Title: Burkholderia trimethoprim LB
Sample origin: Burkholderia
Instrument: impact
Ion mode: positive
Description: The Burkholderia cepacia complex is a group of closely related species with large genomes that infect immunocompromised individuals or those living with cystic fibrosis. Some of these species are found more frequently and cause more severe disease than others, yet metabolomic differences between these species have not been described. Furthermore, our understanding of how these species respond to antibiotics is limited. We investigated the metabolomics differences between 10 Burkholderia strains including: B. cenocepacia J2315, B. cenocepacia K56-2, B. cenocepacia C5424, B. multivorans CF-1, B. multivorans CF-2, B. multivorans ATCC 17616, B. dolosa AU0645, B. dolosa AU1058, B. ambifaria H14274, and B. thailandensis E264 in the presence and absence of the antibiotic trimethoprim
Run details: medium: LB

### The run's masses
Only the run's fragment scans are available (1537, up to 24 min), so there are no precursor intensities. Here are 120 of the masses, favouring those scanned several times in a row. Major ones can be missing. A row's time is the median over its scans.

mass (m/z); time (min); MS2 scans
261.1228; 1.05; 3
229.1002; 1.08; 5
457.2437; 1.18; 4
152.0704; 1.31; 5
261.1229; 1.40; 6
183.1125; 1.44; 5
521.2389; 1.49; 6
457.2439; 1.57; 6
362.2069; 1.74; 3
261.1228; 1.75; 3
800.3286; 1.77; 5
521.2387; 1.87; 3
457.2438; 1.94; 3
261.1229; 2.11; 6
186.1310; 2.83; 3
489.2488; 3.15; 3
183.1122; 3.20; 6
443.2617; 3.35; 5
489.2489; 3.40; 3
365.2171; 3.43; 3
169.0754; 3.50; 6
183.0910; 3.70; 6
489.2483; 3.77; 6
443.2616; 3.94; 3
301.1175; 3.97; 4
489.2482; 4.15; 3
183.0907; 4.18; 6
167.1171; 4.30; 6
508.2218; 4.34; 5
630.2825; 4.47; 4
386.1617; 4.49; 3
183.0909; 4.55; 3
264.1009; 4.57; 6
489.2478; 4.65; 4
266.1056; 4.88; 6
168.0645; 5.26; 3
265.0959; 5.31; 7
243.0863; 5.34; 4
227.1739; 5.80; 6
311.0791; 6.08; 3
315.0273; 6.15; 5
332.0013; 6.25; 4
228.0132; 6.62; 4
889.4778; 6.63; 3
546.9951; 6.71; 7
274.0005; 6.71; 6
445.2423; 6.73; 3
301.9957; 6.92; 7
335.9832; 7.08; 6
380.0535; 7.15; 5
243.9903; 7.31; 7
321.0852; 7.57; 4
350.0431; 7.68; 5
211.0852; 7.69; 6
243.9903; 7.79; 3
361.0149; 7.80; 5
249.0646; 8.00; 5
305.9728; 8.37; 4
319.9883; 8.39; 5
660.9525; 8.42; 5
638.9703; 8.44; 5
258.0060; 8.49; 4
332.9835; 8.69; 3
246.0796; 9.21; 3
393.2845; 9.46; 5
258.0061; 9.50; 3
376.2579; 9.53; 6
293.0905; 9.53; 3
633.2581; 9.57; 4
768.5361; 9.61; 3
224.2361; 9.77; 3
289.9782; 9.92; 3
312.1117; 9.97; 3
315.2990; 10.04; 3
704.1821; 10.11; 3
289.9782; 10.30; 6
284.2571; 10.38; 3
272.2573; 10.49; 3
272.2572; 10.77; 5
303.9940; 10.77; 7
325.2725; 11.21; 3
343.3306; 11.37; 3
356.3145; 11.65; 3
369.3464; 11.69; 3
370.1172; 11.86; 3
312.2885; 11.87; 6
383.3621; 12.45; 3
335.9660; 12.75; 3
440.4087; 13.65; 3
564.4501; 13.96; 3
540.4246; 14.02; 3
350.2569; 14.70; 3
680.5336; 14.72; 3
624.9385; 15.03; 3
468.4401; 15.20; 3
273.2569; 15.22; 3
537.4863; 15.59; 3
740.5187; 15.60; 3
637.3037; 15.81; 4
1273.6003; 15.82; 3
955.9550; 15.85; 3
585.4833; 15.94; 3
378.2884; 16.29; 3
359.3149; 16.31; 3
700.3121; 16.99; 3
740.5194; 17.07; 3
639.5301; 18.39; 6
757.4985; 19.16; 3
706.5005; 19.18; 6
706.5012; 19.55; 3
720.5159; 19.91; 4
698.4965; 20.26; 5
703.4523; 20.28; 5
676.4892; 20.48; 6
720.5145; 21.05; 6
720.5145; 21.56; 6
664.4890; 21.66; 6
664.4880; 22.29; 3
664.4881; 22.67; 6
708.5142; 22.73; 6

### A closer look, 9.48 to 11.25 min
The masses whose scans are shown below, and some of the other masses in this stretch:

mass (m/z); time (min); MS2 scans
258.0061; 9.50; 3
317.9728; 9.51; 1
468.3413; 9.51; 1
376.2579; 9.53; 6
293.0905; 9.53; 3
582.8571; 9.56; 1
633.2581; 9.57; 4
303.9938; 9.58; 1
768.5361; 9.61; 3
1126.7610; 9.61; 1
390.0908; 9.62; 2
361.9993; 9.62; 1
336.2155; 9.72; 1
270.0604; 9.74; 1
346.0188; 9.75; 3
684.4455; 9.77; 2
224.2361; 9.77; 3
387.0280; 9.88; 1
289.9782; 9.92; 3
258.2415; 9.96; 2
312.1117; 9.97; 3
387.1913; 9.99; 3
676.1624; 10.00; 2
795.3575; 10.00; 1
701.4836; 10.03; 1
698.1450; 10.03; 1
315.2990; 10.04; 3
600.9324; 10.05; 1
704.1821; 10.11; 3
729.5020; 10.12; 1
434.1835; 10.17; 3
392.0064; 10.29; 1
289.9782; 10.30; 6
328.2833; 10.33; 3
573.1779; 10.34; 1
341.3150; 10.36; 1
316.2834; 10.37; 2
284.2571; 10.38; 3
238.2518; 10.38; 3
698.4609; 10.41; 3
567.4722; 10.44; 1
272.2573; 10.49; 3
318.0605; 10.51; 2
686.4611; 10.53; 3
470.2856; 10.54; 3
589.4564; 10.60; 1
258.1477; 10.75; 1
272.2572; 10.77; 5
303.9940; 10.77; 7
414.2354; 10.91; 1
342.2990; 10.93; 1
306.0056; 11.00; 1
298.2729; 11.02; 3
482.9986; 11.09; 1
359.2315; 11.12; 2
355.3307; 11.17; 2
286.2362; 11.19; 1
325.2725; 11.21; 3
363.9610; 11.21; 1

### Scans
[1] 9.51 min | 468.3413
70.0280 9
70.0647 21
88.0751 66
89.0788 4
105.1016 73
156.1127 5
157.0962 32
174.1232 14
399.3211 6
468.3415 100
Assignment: Best ion formula, uncertain: C25H46N3O5+.
Peak formulas, by exact mass: 70.0280 C3H4NO+; 70.0647 C4H8N+; 88.0751 C4H10NO+; 105.1016 C4H13N2O+; 156.1127 C7H14N3O+; 157.0962 C7H13N2O2+; 174.1232 C7H16N3O2+; 399.3211 C22H43N2O4+ (loss of C3H3NO); 468.3415 C25H46N3O5+ precursor

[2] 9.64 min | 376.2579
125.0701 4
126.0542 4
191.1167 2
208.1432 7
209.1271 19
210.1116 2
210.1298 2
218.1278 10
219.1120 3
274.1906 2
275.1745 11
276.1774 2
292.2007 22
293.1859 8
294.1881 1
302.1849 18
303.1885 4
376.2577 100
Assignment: Ion formula C21H34N3O3+; adduct and structure open. Class: Benzene and substituted derivatives.
Peak formulas, by exact mass: 125.0701 C6H9N2O+; 126.0542 C6H8NO2+; 191.1167 C11H15N2O+; 208.1432 C11H18N3O+; 209.1271 C11H17N2O2+; 210.1116 C11H16NO3+; 218.1278 C12H16N3O+; 219.1120 C12H15N2O2+; 274.1906 C16H24N3O+; 275.1745 C16H23N2O2+; 292.2007 C16H26N3O2+ (loss of C5H8O); 293.1859 C16H25N2O3+ (loss of C5H9N); 302.1849 C17H24N3O2+ (loss of C4H10O); 376.2577 C21H34N3O3+ precursor

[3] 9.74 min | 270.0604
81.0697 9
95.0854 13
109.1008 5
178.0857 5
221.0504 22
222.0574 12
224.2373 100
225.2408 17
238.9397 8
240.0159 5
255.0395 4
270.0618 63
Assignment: Precursor loses CH4S to 222.0574. Fragments with one fitting formula: 81.0697 C6H9+.

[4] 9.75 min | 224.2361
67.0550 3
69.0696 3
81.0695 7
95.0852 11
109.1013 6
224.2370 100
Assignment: Ion formula C15H30N+; adduct and structure open.
Peak formulas, by exact mass: 67.0550 C5H7+; 69.0696 C5H9+; 81.0695 C6H9+; 95.0852 C7H11+; 109.1013 C8H13+; 224.2370 C15H30N+ precursor

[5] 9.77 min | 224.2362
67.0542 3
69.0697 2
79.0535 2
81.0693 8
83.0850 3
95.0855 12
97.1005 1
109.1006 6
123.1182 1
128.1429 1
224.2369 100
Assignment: Ion formula C15H30N+; adduct and structure open.
Peak formulas, by exact mass: 67.0542 C5H7+; 69.0697 C5H9+; 79.0535 C6H7+; 81.0693 C6H9+; 83.0850 C6H11+; 95.0855 C7H11+; 97.1005 C7H13+; 109.1006 C8H13+; 128.1429 C8H18N+ (loss of C7H12); 224.2369 C15H30N+ precursor

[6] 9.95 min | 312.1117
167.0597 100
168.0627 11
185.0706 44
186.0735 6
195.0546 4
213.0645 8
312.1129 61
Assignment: Ion C20H14N3O+, likely [M+H]+ of C20H13N3O; structure open.
Peak formulas, by exact mass: 167.0597 C11H7N2+; 185.0706 C11H9N2O+; 195.0546 C12H7N2O+; 312.1129 C20H14N3O+ precursor
Structure candidates for C20H13N3O [M+H]+, most likely first: (1H-Indol-3-yl)(9H-pyrido[3,4-b]indol-1-yl)methanone, O=C(c1c[nH]c2ccccc12)c1nccc2c1[nH]c1ccccc12: 50%; Marinoquinoline F, O=C(c1c[nH]c2ccccc12)c1nc2ccccc2c2cc[nH]c12: 12%; something else: 38%

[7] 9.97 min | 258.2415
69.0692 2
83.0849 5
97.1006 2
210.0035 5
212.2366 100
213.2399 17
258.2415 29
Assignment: Ion C15H32NO2+, likely [M+H]+ of C15H31NO2; structure open.
Peak formulas, by exact mass: 83.0849 C6H11+; 212.2366 C14H30N+ (loss of CH2O2); 258.2415 C15H32NO2+ precursor
Structure candidates for C15H31NO2 [M+H]+, most likely first: 2-aminopentadecanoic acid, CCCCCCCCCCCCCC(N)C(=O)O: 26%; something else: 74%

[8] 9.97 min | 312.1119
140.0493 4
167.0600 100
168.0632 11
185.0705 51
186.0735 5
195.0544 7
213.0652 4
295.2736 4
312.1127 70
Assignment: Ion C20H14N3O+, likely [M+H]+ of C20H13N3O; structure open.
Peak formulas, by exact mass: 167.0600 C11H7N2+; 185.0705 C11H9N2O+; 195.0544 C12H7N2O+; 312.1127 C20H14N3O+ precursor
Structure candidates for C20H13N3O [M+H]+, most likely first: (1H-Indol-3-yl)(9H-pyrido[3,4-b]indol-1-yl)methanone, O=C(c1c[nH]c2ccccc12)c1nccc2c1[nH]c1ccccc12: 50%; Marinoquinoline F, O=C(c1c[nH]c2ccccc12)c1nc2ccccc2c2cc[nH]c12: 12%; something else: 38%

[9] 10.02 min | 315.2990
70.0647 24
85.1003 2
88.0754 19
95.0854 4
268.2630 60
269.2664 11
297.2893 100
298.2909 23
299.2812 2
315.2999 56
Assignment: Ion formula C18H39N2O2+; adduct and structure open.
Peak formulas, by exact mass: 70.0647 C4H8N+; 88.0754 C4H10NO+; 268.2630 C17H34NO+ (loss of CH5NO); 297.2893 C18H37N2O+ (loss of H2O); 315.2999 C18H39N2O2+ precursor

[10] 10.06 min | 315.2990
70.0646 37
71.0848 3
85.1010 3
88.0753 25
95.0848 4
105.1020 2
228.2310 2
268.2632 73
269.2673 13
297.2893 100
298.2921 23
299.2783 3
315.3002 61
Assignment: Ion formula C18H39N2O2+; adduct and structure open.
Peak formulas, by exact mass: 70.0646 C4H8N+; 88.0753 C4H10NO+; 95.0848 C7H11+; 268.2632 C17H34NO+ (loss of CH5NO); 297.2893 C18H37N2O+ (loss of H2O); 315.3002 C18H39N2O2+ precursor

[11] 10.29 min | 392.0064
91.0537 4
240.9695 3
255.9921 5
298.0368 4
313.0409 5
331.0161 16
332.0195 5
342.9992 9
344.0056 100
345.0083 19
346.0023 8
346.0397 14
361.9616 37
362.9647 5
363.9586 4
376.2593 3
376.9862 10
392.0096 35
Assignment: Best ion formula, uncertain: C17H14NO4S3+.
Peak formulas, by exact mass: 255.9921 C10H10NOS3+; 331.0161 C16H13NOS3+•; 344.0056 C16H10NO4S2+ (loss of CH4S); 346.0023 C16H12NO2S3+ (loss of CH2O2); 361.9616 C15H8NO4S3+ (loss of C2H6); 376.9862 C16H11NO4S3+•; 392.0096 C17H14NO4S3+ precursor

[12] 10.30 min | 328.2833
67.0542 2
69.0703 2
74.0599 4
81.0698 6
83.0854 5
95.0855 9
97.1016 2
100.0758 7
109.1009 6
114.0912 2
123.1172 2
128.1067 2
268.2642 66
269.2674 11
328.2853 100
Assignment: Ion formula C19H38NO3+; adduct and structure open.
Peak formulas, by exact mass: 74.0599 C3H8NO+; 81.0698 C6H9+; 83.0854 C6H11+; 95.0855 C7H11+; 100.0758 C5H10NO+; 109.1009 C8H13+; 268.2642 C17H34NO+ (loss of C2H4O2); 328.2853 C19H38NO3+ precursor

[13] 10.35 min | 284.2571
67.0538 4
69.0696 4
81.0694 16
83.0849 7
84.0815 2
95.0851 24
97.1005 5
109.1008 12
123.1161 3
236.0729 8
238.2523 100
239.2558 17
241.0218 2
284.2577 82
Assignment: Ion C17H34NO2+, likely [M+H]+ of C17H33NO2; structure open.
Peak formulas, by exact mass: 69.0696 C5H9+; 81.0694 C6H9+; 83.0849 C6H11+; 95.0851 C7H11+; 97.1005 C7H13+; 109.1008 C8H13+; 238.2523 C16H32N+ (loss of CH2O2); 284.2577 C17H34NO2+ precursor
Structure candidates for C17H33NO2 [M+H]+, most likely first: CCCCCCCCCCCC1CCCC(C(=O)O)N1 (in silico): 9%; CCCCCCC=CCCCCCCCC(N)C(=O)O (in silico): 8%; 5-dodecylpyrrolidine-2-carboxylic acid, CCCCCCCCCCCCC1CCC(C(=O)O)N1: 8%; something else: 75%

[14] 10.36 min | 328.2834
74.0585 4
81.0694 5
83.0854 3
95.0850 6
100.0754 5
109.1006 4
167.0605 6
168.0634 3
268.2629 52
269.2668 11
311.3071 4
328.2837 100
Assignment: Ion formula C19H38NO3+; adduct and structure open.
Peak formulas, by exact mass: 81.0694 C6H9+; 83.0854 C6H11+; 95.0850 C7H11+; 100.0754 C5H10NO+; 109.1006 C8H13+; 268.2629 C17H34NO+ (loss of C2H4O2); 328.2837 C19H38NO3+ precursor

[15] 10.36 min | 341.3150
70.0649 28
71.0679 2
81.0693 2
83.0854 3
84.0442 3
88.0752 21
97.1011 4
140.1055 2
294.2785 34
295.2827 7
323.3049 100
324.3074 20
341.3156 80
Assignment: Ion C20H41N2O2+, likely [M+H]+ of C20H40N2O2; structure open.
Peak formulas, by exact mass: 70.0649 C4H8N+; 88.0752 C4H10NO+; 294.2785 C19H36NO+ (loss of CH5NO); 323.3049 C20H39N2O+ (loss of H2O); 341.3156 C20H41N2O2+ precursor

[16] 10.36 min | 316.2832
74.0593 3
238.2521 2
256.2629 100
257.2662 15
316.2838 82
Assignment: Ion C18H38NO3+, likely [M+H]+ of C18H37NO3; structure open.
Peak formulas, by exact mass: 256.2629 C16H34NO+ (loss of C2H4O2); 316.2838 C18H38NO3+ precursor

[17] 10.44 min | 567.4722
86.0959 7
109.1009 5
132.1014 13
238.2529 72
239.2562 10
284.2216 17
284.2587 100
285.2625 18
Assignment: Fragments with one fitting formula: 109.1009 C8H13+, 86.0959 C5H12N+. Formula candidates: C33H63N2O5+ 0.37.

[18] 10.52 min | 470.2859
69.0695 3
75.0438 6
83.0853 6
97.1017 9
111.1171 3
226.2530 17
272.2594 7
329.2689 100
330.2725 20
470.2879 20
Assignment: Ion C21H45NO8P+, likely [M+H]+ of C21H44NO8P; structure open.
Peak formulas, by exact mass: 75.0438 C3H7O2+; 83.0853 C6H11+; 97.1017 C7H13+; 226.2530 C15H32N+; 272.2594 C16H34NO2+; 329.2689 C19H37O4+; 470.2879 C21H45NO8P+ precursor

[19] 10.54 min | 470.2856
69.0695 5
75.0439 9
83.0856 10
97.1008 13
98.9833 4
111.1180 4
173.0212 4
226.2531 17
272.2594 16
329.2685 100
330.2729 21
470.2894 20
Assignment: Ion C21H45NO8P+, likely [M+H]+ of C21H44NO8P; structure open.
Peak formulas, by exact mass: 69.0695 C5H9+; 75.0439 C3H7O2+; 83.0856 C6H11+; 97.1008 C7H13+; 98.9833 H4O4P+; 173.0212 C3H10O6P+; 226.2531 C15H32N+; 272.2594 C16H34NO2+; 329.2685 C19H37O4+; 470.2894 C21H45NO8P+ precursor

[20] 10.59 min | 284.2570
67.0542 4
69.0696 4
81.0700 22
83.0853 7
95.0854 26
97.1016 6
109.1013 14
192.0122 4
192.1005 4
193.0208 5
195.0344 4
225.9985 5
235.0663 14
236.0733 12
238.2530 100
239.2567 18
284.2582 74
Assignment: Ion C17H34NO2+, likely [M+H]+ of C17H33NO2; structure open.
Peak formulas, by exact mass: 67.0542 C5H7+; 81.0700 C6H9+; 83.0853 C6H11+; 95.0854 C7H11+; 97.1016 C7H13+; 109.1013 C8H13+; 238.2530 C16H32N+ (loss of CH2O2); 284.2582 C17H34NO2+ precursor
Structure candidates for C17H33NO2 [M+H]+, most likely first: CCCCCCCCCCCC1CCCC(C(=O)O)N1 (in silico): 9%; CCCCCCC=CCCCCCCCC(N)C(=O)O (in silico): 8%; 5-dodecylpyrrolidine-2-carboxylic acid, CCCCCCCCCCCCC1CCC(C(=O)O)N1: 8%; something else: 75%

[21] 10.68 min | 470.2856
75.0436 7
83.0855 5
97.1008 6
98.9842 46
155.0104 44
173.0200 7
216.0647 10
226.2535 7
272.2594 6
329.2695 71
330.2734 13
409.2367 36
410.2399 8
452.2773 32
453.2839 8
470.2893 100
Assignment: Ion C21H45NO8P+, likely [M+H]+ of C21H44NO8P; structure open. Class: Glycerophospholipids.
Peak formulas, by exact mass: 75.0436 C3H7O2+; 83.0855 C6H11+; 97.1008 C7H13+; 98.9842 H4O4P+; 155.0104 C3H8O5P+; 173.0200 C3H10O6P+; 226.2535 C15H32N+; 272.2594 C16H34NO2+; 329.2695 C19H37O4+; 409.2367 C19H38O7P+ (loss of C2H7NO); 452.2773 C21H43NO7P+ (loss of H2O); 470.2893 C21H45NO8P+ precursor
Structure candidates for C21H44NO8P [M+H]+, most likely first: NCCOP(=O)(O)OCC(O)COCCCCCCCCCCCCCCCC(=O)O (in silico): 10%; something else: 90%

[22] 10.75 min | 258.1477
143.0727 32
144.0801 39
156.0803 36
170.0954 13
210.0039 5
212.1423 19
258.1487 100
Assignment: Ion C16H20NO2+, likely [M+H]+ of C16H19NO2; structure open.
Peak formulas, by exact mass: 143.0727 C10H9N+•; 144.0801 C10H10N+; 156.0803 C11H10N+; 170.0954 C12H12N+ (loss of C4H8O2); 212.1423 C15H18N+ (loss of CH2O2); 258.1487 C16H20NO2+ precursor
Structure candidates for C16H19NO2 [M+H]+, most likely first: 4-methyl-2-(naphthalen-2-ylamino)pentanoic acid, CC(C)CC(Nc1ccc2ccccc2c1)C(=O)O: 16%; something else: 84%

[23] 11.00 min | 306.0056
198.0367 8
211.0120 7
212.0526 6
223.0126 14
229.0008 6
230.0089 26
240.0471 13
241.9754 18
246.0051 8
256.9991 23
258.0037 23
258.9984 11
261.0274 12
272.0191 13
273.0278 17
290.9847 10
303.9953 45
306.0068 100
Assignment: Precursor loses H2S to 272.0191, CH4S to 258.0037.

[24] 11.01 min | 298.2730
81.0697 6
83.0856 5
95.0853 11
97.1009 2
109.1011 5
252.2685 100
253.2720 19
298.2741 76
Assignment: Ion C18H36NO2+, likely [M+H]+ of C18H35NO2; structure open.
Peak formulas, by exact mass: 81.0697 C6H9+; 83.0856 C6H11+; 95.0853 C7H11+; 109.1011 C8H13+; 252.2685 C17H34N+ (loss of CH2O2); 298.2741 C18H36NO2+ precursor
Structure candidates for C18H35NO2 [M+H]+, most likely first: 2-aminooctadec-9-enoic acid, CCCCCCCCC=CCCCCCCC(N)C(=O)O: 41%; 6-dodecylpiperidine-2-carboxylic acid, CCCCCCCCCCCCC1CCCC(C(=O)O)N1: 6%; something else: 53%

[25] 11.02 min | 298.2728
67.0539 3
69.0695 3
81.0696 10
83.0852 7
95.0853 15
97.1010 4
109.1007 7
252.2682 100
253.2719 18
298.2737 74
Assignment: Ion C18H36NO2+, likely [M+H]+ of C18H35NO2; structure open.
Peak formulas, by exact mass: 81.0696 C6H9+; 83.0852 C6H11+; 95.0853 C7H11+; 109.1007 C8H13+; 252.2682 C17H34N+ (loss of CH2O2); 298.2737 C18H36NO2+ precursor
Structure candidates for C18H35NO2 [M+H]+, most likely first: 2-aminooctadec-9-enoic acid, CCCCCCCCC=CCCCCCCC(N)C(=O)O: 41%; 6-dodecylpiperidine-2-carboxylic acid, CCCCCCCCCCCCC1CCCC(C(=O)O)N1: 6%; something else: 53%

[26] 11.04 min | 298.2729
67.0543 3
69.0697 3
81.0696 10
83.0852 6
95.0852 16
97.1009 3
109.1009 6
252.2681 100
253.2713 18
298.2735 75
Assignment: Ion C18H36NO2+, likely [M+H]+ of C18H35NO2; structure open.
Peak formulas, by exact mass: 81.0696 C6H9+; 83.0852 C6H11+; 95.0852 C7H11+; 109.1009 C8H13+; 252.2681 C17H34N+ (loss of CH2O2); 298.2735 C18H36NO2+ precursor
Structure candidates for C18H35NO2 [M+H]+, most likely first: 2-aminooctadec-9-enoic acid, CCCCCCCCC=CCCCCCCC(N)C(=O)O: 41%; 6-dodecylpiperidine-2-carboxylic acid, CCCCCCCCCCCCC1CCCC(C(=O)O)N1: 6%; something else: 53%

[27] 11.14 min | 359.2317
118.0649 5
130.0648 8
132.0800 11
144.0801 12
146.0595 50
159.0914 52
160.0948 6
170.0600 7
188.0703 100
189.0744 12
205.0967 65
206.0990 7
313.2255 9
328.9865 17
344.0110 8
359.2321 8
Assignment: [M+H]+, C21H30N2O3, CCCCCCCCCC(=O)NC(Cc1c[nH]c2ccccc12)C(=O)O, C10:0 N-Acyl Tryptophan [level 2].
Peak formulas, by exact mass: 118.0649 C8H8N+ (*c1c[nH]c2ccccc12); 130.0648 C9H8N+ indolylmethyl (quinolinium); 132.0800 C9H10N+ (*Cc1c[nH]c2ccccc12); 144.0801 C10H10N+; 146.0595 C9H8NO+; 159.0914 C10H11N2+ tryptophan immonium; 170.0600 C11H8NO+; 188.0703 C11H10NO2+ (*C(Cc1c[nH]c2ccccc12)C(=O)O); 205.0967 C11H13N2O2+ (*NC(Cc1c[nH]c2ccccc12)C(=O)O); 313.2255 C20H29N2O+ (loss of CH2O2); 359.2321 C21H31N2O3+ precursor

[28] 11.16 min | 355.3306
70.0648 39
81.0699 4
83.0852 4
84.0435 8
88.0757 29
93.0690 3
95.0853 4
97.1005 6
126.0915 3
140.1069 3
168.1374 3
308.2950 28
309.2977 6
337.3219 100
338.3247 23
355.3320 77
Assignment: Ion C21H43N2O2+, likely [M+H]+ of C21H42N2O2; structure open.
Peak formulas, by exact mass: 70.0648 C4H8N+; 83.0852 C6H11+; 84.0435 C4H6NO+; 88.0757 C4H10NO+; 95.0853 C7H11+; 97.1005 C7H13+; 308.2950 C20H38NO+ (loss of CH5NO); 337.3219 C21H41N2O+ (loss of H2O); 355.3320 C21H43N2O2+ precursor

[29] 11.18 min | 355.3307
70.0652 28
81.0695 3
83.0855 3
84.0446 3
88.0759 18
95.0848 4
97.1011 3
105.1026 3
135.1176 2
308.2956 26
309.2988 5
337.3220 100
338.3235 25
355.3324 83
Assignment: Ion C21H43N2O2+, likely [M+H]+ of C21H42N2O2; structure open.
Peak formulas, by exact mass: 70.0652 C4H8N+; 88.0759 C4H10NO+; 308.2956 C20H38NO+ (loss of CH5NO); 337.3220 C21H41N2O+ (loss of H2O); 355.3324 C21H43N2O2+ precursor

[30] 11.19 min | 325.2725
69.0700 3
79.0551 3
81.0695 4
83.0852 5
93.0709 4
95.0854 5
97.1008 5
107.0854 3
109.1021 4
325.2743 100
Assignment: Best ion formula, uncertain: C20H37O3+.
Peak formulas, by exact mass: 69.0700 C5H9+; 79.0551 C6H7+; 81.0695 C6H9+; 83.0852 C6H11+; 95.0854 C7H11+; 97.1008 C7H13+; 107.0854 C8H11+; 109.1021 C8H13+; 325.2743 C20H37O3+ precursor

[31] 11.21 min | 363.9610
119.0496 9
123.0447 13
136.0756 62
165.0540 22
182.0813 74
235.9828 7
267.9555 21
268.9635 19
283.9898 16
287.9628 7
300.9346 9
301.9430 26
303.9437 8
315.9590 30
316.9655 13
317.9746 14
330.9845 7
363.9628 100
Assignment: Likely inorganic or metal-containing ion.

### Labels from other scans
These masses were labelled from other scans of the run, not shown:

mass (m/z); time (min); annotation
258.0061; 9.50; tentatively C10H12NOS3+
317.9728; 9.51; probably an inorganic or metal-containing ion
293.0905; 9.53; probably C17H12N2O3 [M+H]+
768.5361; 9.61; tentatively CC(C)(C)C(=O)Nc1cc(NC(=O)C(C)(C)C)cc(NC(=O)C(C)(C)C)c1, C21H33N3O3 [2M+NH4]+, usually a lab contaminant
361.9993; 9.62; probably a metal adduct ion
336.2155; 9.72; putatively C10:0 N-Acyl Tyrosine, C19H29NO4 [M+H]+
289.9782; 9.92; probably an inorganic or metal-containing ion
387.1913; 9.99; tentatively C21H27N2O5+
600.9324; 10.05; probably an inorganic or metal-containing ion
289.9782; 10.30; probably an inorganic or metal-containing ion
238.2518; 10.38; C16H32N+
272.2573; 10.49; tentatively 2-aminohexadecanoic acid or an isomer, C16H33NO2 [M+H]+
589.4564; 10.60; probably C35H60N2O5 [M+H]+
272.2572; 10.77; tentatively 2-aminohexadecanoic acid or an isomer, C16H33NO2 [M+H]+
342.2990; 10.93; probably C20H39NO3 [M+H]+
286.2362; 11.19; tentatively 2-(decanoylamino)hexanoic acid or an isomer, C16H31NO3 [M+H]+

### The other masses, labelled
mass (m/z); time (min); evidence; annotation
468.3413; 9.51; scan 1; tentatively C25H46N3O5+
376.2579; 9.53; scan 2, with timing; probably [M+H]+ of the molecule that gives 768.5361 (C21H33N3O3), usually a lab contaminant
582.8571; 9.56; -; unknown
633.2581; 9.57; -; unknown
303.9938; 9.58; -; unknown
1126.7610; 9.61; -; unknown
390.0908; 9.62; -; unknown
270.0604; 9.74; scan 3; unknown
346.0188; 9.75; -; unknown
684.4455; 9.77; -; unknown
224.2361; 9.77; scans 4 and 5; C15H30N+
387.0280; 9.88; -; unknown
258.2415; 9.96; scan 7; probably C15H31NO2 [M+H]+
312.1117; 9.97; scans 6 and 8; probably C20H13N3O [M+H]+
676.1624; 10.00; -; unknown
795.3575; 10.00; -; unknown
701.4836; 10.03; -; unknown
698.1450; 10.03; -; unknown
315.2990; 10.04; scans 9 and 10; C18H39N2O2+
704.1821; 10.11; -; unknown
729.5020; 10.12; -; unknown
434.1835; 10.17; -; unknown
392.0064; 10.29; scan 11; tentatively C17H14NO4S3+
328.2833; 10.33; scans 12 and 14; C19H38NO3+
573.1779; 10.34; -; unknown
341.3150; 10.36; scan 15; probably C20H40N2O2 [M+H]+
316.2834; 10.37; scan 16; probably C18H37NO3 [M+H]+
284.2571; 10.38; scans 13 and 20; probably C17H33NO2 [M+H]+
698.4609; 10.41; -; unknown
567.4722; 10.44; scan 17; unknown
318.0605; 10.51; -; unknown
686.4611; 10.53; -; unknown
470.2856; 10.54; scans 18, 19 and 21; probably C21H44NO8P [M+H]+
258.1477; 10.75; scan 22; probably C16H19NO2 [M+H]+
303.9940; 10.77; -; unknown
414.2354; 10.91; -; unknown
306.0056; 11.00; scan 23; unknown
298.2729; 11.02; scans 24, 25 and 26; probably C18H35NO2 [M+H]+
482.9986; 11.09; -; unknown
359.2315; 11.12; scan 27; putatively C10:0 N-Acyl Tryptophan, C21H30N2O3 [M+H]+
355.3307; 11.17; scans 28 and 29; probably C21H42N2O2 [M+H]+
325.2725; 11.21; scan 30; tentatively C20H37O3+
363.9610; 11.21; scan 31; probably an inorganic or metal-containing ion

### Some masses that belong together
- At 9.61 min, 2 masses probably come from one molecule, tentatively CC(C)(C)C(=O)Nc1cc(NC(=O)C(C)(C)C)cc(NC(=O)C(C)(C)C)c1 (C21H33N3O3), usually a lab contaminant: 768.5361 [2M+NH4]+ and 376.2579 [M+H]+.